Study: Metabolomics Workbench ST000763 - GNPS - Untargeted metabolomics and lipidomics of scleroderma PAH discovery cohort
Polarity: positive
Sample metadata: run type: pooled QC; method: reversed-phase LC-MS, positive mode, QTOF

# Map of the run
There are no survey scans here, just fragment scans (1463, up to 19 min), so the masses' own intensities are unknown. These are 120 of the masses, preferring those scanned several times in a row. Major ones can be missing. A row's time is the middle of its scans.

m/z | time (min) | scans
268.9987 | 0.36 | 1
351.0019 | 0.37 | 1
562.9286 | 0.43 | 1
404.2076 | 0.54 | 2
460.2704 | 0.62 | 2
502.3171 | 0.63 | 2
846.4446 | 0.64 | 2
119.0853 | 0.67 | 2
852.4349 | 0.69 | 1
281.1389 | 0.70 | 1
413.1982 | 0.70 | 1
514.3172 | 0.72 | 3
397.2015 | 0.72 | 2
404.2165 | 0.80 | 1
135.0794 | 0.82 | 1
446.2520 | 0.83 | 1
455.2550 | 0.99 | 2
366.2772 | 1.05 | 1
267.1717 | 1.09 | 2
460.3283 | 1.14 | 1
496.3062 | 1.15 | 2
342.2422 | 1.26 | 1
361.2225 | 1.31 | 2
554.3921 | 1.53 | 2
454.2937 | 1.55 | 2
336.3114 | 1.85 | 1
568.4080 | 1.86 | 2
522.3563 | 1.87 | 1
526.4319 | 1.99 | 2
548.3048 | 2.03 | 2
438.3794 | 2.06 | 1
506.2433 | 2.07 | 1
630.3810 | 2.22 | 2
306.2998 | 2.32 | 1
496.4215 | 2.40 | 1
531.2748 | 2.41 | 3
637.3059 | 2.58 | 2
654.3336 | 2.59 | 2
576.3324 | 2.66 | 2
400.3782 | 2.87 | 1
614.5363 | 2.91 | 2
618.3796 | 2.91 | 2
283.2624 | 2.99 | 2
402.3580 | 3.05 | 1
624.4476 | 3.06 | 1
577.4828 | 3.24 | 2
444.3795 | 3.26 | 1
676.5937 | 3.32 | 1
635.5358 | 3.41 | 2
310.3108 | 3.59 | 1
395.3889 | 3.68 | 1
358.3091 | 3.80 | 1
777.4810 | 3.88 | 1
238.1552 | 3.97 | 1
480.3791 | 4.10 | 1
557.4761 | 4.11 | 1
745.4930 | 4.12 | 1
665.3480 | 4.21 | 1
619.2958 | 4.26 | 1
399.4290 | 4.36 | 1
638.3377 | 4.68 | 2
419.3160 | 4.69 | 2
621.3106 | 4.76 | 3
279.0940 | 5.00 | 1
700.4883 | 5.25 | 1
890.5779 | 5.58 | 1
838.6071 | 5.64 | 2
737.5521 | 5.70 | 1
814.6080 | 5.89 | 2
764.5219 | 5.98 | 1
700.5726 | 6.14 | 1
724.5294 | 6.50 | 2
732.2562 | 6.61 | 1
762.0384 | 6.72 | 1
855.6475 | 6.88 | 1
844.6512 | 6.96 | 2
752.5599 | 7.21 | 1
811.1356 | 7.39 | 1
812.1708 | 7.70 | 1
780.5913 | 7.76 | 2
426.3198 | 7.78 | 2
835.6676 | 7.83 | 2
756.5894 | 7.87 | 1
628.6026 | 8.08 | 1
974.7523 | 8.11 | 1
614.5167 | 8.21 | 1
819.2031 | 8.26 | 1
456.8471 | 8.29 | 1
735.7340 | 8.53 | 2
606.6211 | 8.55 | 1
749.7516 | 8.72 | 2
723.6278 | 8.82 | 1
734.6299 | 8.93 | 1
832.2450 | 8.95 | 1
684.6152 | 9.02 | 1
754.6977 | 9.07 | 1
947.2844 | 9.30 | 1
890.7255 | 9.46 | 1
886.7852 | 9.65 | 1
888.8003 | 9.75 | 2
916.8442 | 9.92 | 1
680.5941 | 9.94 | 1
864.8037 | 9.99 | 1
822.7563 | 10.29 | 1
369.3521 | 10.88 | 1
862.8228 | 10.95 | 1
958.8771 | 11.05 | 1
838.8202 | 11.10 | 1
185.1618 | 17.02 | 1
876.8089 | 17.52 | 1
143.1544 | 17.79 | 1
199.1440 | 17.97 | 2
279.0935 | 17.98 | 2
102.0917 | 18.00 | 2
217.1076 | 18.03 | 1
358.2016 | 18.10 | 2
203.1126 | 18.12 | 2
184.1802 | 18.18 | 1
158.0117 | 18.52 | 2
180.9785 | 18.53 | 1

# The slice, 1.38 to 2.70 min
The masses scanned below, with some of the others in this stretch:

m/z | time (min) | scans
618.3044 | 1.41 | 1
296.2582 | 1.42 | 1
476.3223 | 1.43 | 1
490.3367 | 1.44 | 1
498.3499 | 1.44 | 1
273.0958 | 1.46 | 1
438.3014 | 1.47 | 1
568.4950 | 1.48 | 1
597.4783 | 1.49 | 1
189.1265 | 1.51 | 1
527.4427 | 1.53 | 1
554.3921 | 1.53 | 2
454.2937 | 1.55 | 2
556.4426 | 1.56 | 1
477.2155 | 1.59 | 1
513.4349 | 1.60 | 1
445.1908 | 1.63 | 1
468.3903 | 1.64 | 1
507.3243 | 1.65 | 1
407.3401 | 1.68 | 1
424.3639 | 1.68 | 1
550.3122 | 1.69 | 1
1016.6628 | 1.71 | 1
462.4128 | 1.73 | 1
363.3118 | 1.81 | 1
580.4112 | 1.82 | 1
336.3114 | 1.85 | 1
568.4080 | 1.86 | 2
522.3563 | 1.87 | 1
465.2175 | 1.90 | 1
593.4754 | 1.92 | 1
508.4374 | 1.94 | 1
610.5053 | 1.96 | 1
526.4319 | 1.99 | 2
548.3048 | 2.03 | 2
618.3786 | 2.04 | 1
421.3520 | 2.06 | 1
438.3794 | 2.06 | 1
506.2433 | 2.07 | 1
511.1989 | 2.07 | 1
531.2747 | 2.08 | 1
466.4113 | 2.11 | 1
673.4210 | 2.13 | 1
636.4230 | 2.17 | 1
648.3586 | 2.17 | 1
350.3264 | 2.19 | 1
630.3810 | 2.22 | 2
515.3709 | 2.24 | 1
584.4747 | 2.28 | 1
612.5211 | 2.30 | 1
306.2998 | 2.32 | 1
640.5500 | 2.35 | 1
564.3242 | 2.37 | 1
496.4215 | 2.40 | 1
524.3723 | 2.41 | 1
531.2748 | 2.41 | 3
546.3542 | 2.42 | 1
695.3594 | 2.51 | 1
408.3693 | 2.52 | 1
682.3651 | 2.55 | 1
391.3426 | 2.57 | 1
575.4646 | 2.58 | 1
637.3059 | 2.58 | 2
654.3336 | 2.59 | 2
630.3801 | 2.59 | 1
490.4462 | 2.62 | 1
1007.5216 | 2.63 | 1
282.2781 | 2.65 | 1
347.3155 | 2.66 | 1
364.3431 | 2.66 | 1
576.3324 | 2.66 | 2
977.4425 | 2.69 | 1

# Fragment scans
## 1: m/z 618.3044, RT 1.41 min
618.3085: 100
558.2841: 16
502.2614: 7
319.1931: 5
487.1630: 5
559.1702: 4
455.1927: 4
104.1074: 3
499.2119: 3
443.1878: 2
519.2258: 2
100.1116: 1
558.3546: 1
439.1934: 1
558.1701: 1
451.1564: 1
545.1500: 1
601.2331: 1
Neutral losses: C2H4O2 to 558.2841. Small ions: 104.1074 C5H14NO+, 100.1116 C6H14N+. Possible markers: 104.1074 (choline).

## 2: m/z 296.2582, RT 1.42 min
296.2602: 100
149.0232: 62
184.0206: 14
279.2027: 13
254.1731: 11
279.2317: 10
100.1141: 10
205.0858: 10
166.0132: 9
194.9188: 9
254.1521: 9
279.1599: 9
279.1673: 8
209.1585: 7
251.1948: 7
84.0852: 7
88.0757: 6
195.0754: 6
Tentative composition C18H34NO2+.

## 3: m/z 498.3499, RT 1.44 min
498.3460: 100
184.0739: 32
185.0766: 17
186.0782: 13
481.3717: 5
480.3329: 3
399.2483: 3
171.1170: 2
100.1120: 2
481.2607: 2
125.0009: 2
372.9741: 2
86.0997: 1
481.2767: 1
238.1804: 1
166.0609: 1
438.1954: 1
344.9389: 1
Small ions: 171.1170 C13H15+, 100.1120 C6H14N+.

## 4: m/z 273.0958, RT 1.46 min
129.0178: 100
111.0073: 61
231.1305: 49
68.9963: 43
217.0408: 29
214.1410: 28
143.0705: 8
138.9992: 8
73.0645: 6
Tentative composition C12H17O7+. This scan alone may not settle the call. (p = 0.69).
Assigned peaks:
68.9963 = C3HO2+
73.0645 = C4H9O+
111.0073 = C5H3O3+
129.0178 = C5H5O4+
143.0705 = C7H11O3+

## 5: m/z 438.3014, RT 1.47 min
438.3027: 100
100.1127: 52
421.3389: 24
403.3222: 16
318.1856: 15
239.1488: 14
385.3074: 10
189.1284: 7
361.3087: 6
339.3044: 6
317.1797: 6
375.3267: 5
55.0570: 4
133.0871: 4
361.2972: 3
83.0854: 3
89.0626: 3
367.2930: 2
Small ions: 100.1127 C6H14N+, 83.0854 C6H11+.

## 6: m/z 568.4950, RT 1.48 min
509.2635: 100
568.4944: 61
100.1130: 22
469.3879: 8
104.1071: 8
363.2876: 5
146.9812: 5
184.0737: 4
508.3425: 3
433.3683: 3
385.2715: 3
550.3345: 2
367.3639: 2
Small ions: 104.1071 C5H14NO+, 100.1130 C6H14N+.

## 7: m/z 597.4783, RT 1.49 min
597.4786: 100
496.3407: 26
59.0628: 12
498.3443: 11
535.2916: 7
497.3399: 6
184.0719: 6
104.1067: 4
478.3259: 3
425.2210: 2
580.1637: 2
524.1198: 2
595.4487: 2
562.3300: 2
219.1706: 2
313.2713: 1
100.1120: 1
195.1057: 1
Small ions: 104.1067 C5H14NO+, 100.1120 C6H14N+. Possible markers: 104.1067 (choline).

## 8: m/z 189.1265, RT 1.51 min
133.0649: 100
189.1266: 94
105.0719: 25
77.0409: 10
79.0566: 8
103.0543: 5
Likely formula C13H16O ([M+H]+, ion C13H17O+). This scan alone may not settle the call. (p = 0.74).
Assigned peaks:
103.0543 = C8H7+ (loss of C5H10O)
133.0649 = C9H9O+ (loss of C4H8)
189.1266 = C13H17O+ precursor

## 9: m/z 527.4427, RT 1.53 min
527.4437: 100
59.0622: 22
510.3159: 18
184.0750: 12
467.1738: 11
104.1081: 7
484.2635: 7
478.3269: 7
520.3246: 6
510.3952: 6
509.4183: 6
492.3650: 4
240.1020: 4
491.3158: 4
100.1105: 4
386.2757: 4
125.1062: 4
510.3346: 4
Small ions: 104.1081 C5H14NO+. Possible markers: 104.1081 (choline).

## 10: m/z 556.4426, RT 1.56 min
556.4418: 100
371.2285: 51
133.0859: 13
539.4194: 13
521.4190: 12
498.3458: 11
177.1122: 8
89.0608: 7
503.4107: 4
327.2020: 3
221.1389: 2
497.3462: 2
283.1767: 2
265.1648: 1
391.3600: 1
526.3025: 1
[M+NH4]+ of C28H58O9; a weak lead is Octaethylene glycol monododecyl ether, CCCCCCCCCCCCOCCOCCOCCOCCOCCOCCOCCOCCO or something close to it. (p = 0.60).
Assigned peaks:
89.0608 = C4H9O2+
133.0859 = C6H13O3+
177.1122 = C8H17O4+
221.1389 = C10H21O5+
327.2020 = C14H31O8+
371.2285 = C16H35O9+
539.4194 = C28H59O9+ (loss of NH3)
556.4418 = C28H62NO9+ precursor

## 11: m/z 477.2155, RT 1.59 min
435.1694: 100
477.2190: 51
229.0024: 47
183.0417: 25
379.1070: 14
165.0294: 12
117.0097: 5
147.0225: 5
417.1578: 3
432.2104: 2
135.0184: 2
Tentative composition C22H39O7P2+. (p = 0.74). Class: Benzene and substituted derivatives.
Assigned peaks:
229.0024 = C5H11O6P2+
379.1070 = C15H25O7P2+ (loss of C7H14)
435.1694 = C19H33O7P2+ (loss of C3H6)
477.2190 = C22H39O7P2+ precursor

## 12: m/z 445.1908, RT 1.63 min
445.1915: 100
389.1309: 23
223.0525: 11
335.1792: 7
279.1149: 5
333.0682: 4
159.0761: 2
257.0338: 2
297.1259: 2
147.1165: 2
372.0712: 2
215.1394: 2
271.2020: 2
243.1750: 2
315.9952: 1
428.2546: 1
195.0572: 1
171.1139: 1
Small ions: 159.0761 C6H11N2O3+, 147.1165 C11H15+.

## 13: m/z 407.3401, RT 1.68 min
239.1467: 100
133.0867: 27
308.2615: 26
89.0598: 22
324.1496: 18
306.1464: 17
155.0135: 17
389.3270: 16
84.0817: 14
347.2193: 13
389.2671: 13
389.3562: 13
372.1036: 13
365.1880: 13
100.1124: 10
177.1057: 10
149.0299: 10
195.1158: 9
Small ions: 133.0867 C6H13O3+, 100.1124 C6H14N+, 89.0598 C4H9O2+, 84.0817 C5H10N+. Possible markers: 133.0867 (polyethylene glycol unit), 89.0598 (polyethylene glycol unit).

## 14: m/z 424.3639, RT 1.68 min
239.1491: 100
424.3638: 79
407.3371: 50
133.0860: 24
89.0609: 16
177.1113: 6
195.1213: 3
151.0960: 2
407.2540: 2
Likely Laureth-5, CCCCCCCCCCCCOCCOCCOCCOCCOCCO or a close isomer (C22H46O6, [M+NH4]+). (p = 0.78). Class: Organooxygen compounds.
Assigned peaks:
239.1491 = C10H23O6+
407.3371 = C22H47O6+ (loss of NH3)
424.3638 = C22H50NO6+ precursor

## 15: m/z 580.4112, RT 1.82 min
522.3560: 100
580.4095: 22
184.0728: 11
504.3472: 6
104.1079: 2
Ranked ion formulas (unconfirmed): C35H54N3O4+, score 0.16.

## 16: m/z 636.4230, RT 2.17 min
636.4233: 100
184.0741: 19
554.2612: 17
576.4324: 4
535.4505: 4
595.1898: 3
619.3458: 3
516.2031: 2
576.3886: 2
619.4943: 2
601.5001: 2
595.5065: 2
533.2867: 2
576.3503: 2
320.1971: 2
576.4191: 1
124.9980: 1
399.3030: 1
Tentative composition C32H63NO9P+.

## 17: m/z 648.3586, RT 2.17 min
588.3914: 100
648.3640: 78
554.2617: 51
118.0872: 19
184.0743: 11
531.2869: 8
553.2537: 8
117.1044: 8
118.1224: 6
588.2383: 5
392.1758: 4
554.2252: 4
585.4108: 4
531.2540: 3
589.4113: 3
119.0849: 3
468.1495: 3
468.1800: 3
Small ions: 118.1224 C6H16NO+, 118.0872 C5H12NO2+.

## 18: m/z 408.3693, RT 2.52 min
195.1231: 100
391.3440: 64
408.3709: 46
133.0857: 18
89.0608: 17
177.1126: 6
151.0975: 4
[M+NH4]+ of C22H46O5; a weak lead is 2-[2-[2-(2-tetradecoxyethoxy)ethoxy]ethoxy]ethanol, CCCCCCCCCCCCCCOCCOCCOCCOCCO or something close to it. (p = 0.51). Class: Organooxygen compounds.
Assigned peaks:
151.0975 = C6H15O4+
195.1231 = C8H19O5+
391.3440 = C22H47O5+ (loss of NH3)
408.3709 = C22H50NO5+ precursor

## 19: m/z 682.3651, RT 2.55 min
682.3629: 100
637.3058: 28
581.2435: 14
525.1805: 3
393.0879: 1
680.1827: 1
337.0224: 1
Ranked ion formulas (unconfirmed): C31H56NO15+, score 0.72. Assuming C31H56NO15+: fragment formulas: 637.3058 C29H49O15+, 581.2435 C25H41O15+, 525.1805 C21H33O15+. Neutral losses: C2H7N to 637.3058.

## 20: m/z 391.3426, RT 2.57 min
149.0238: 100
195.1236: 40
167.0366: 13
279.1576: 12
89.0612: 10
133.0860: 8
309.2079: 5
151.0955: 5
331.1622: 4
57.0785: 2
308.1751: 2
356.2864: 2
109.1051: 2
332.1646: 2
Elutes with scan 18, and together they fit one molecule, C22H46O5, as [M+NH4]+ there and [M+H]+ here. The ion is then C22H47O5+.

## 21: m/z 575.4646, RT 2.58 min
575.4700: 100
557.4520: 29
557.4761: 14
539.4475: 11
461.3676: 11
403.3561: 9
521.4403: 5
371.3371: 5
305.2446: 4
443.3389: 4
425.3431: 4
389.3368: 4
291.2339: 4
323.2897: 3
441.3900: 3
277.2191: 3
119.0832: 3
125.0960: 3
Tentative composition C36H63O5+. This scan alone may not settle the call.

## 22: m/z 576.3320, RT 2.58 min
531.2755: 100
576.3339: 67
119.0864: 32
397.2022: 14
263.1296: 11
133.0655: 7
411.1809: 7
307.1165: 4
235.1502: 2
Ranked ion formulas (unconfirmed): C28H51NO9P+, score 0.21. Neutral losses: C2H7N to 531.2755. Small ions: 119.0864 C9H11+.

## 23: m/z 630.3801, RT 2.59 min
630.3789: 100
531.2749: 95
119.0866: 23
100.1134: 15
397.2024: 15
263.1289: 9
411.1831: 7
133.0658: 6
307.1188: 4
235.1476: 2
Ranked ion formulas (unconfirmed): C39H52NO6+, score 0.42. Small ions: 119.0866 C9H11+.

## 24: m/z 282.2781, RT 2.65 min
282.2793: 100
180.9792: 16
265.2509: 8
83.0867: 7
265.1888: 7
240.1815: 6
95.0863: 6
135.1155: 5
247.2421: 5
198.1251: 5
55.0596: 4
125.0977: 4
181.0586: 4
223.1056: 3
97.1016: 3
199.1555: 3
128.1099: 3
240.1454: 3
Composition C18H36NO+; not identified further. This scan alone may not settle the call.

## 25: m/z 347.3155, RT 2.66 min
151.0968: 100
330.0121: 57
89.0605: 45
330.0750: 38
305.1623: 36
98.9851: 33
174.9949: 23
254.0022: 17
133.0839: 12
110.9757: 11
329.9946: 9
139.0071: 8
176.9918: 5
[M+H]+ of C20H42O4; a weak lead is 2-[2-(2-tetradecoxyethoxy)ethoxy]ethanol, CCCCCCCCCCCCCCOCCOCCOCCO or something close to it.

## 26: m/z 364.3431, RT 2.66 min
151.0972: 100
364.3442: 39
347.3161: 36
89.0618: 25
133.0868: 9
Appears at about the same time as scan 25, and together they fit one molecule, C20H42O4, as [M+H]+ there and [M+NH4]+ here. [M+NH4]+ of C20H42O4; a weak lead is 2-[2-(2-tetradecoxyethoxy)ethoxy]ethanol, CCCCCCCCCCCCCCOCCOCCOCCO or something close to it. (p = 0.59).
Assigned peaks:
151.0972 = C6H15O4+
347.3161 = C20H43O4+ (loss of NH3)
364.3442 = C20H46NO4+ precursor

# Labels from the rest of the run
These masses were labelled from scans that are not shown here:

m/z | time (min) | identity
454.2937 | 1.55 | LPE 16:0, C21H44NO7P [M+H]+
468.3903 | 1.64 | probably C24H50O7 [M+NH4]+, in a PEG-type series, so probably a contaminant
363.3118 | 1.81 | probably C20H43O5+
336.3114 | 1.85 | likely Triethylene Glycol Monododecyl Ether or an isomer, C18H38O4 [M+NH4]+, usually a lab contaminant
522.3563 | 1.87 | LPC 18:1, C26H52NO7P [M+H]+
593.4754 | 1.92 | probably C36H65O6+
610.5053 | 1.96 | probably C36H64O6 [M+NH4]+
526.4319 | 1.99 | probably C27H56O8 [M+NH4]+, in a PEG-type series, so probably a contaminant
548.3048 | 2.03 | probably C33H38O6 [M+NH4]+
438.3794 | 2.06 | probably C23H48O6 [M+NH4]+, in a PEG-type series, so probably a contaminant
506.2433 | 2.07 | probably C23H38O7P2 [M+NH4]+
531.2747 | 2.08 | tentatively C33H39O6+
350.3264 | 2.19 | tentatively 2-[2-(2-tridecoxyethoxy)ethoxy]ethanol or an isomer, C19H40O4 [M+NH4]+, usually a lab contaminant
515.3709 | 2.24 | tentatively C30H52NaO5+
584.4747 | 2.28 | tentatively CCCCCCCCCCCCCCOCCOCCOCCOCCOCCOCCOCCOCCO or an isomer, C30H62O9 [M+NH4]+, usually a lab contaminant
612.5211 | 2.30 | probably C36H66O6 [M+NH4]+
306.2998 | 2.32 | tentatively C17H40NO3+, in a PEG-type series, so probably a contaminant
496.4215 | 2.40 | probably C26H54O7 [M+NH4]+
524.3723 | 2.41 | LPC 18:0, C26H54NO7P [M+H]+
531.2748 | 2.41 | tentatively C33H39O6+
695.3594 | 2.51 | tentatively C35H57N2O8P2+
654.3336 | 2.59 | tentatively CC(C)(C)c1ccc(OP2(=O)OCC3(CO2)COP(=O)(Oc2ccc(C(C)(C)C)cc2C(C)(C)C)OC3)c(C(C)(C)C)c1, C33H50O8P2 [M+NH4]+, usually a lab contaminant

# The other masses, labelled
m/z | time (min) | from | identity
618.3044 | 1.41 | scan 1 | no label
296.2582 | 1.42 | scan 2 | tentatively C18H34NO2+
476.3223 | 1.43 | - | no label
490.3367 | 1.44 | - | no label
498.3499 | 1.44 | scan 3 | no label
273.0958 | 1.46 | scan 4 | tentatively C12H17O7+
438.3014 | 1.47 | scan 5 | no label
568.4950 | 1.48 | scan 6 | no label
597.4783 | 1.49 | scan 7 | no label
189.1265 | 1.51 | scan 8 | probably C13H16O [M+H]+
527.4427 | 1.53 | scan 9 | no label
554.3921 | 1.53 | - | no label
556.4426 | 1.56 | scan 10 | tentatively Octaethylene glycol monododecyl ether or an isomer, C28H58O9 [M+NH4]+, usually a lab contaminant
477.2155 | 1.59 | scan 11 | tentatively C22H39O7P2+
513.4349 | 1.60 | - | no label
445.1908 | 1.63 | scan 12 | no label
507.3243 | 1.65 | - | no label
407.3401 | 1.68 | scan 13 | no label
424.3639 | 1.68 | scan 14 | likely Laureth-5 or an isomer, C22H46O6 [M+NH4]+, usually a lab contaminant
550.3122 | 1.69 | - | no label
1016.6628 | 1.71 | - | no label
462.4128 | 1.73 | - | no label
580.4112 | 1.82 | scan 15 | no label
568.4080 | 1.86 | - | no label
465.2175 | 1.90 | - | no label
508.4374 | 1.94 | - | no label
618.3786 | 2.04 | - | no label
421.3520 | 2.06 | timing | probably [M+H]+ of the molecule that gives 438.3794 (C23H48O6), in a PEG-type series, so probably a contaminant
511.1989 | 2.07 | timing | probably [M+Na]+ of the molecule that gives 506.2433 (C23H38O7P2)
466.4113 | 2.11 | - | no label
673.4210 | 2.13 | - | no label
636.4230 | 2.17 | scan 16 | tentatively C32H63NO9P+
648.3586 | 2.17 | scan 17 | no label
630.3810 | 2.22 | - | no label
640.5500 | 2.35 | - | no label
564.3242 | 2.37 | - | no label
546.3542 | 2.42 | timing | probably [M+Na]+ of the molecule that gives 524.3723 (LPC 18:0)
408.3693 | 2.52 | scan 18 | tentatively 2-[2-[2-(2-tetradecoxyethoxy)ethoxy]ethoxy]ethanol or an isomer, C22H46O5 [M+NH4]+, usually a lab contaminant
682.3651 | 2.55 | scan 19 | no label
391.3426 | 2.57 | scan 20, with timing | probably [M+H]+ of the molecule that gives 408.3693 (C22H46O5), usually a lab contaminant
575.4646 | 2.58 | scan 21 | tentatively C36H63O5+
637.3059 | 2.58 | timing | probably [M+H]+ of the molecule that gives 654.3336 (C33H50O8P2), usually a lab contaminant
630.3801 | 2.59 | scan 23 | no label
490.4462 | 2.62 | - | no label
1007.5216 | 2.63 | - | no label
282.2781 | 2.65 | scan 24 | probably C18H36NO+
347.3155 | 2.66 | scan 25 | tentatively 2-[2-(2-tetradecoxyethoxy)ethoxy]ethanol or an isomer, C20H42O4 [M+H]+, usually a lab contaminant
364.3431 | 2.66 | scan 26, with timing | probably [M+NH4]+ of the molecule that gives 347.3155 (tentatively 2-[2-(2-tetradecoxyethoxy)ethoxy]ethanol or an isomer), usually a lab contaminant
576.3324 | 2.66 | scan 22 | no label
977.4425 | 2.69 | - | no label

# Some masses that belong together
- At 2.06 min, 2 masses probably come from one molecule, C23H48O6, in a PEG-type series, so probably a contaminant: 438.3794 [M+NH4]+ and 421.3520 [M+H]+.
- At 2.07 min, 2 masses probably come from one molecule, C23H38O7P2: 506.2433 [M+NH4]+ and 511.1989 [M+Na]+.
- At 2.41 min, 2 masses probably come from one molecule, LPC 18:0 (C26H54NO7P): 524.3723 [M+H]+ and 546.3542 [M+Na]+.
- At 2.52 min, 2 masses probably come from one molecule, tentatively 2-[2-[2-(2-tetradecoxyethoxy)ethoxy]ethoxy]ethanol or an isomer (C22H46O5), usually a lab contaminant: 408.3693 [M+NH4]+ and 391.3426 [M+H]+.
- At 2.59 min, 2 masses probably come from one molecule, tentatively CC(C)(C)c1ccc(OP2(=O)OCC3(CO2)COP(=O)(Oc2ccc(C(C)(C)C)cc2C(C)(C)C)OC3)c(C(C)(C)C)c1 (C33H50O8P2), usually a lab contaminant: 654.3336 [M+NH4]+ and 637.3059 [M+H]+.
- At 2.66 min, 2 masses probably come from one molecule, tentatively 2-[2-(2-tetradecoxyethoxy)ethoxy]ethanol or an isomer (C20H42O4), usually a lab contaminant: 347.3155 [M+H]+ and 364.3431 [M+NH4]+.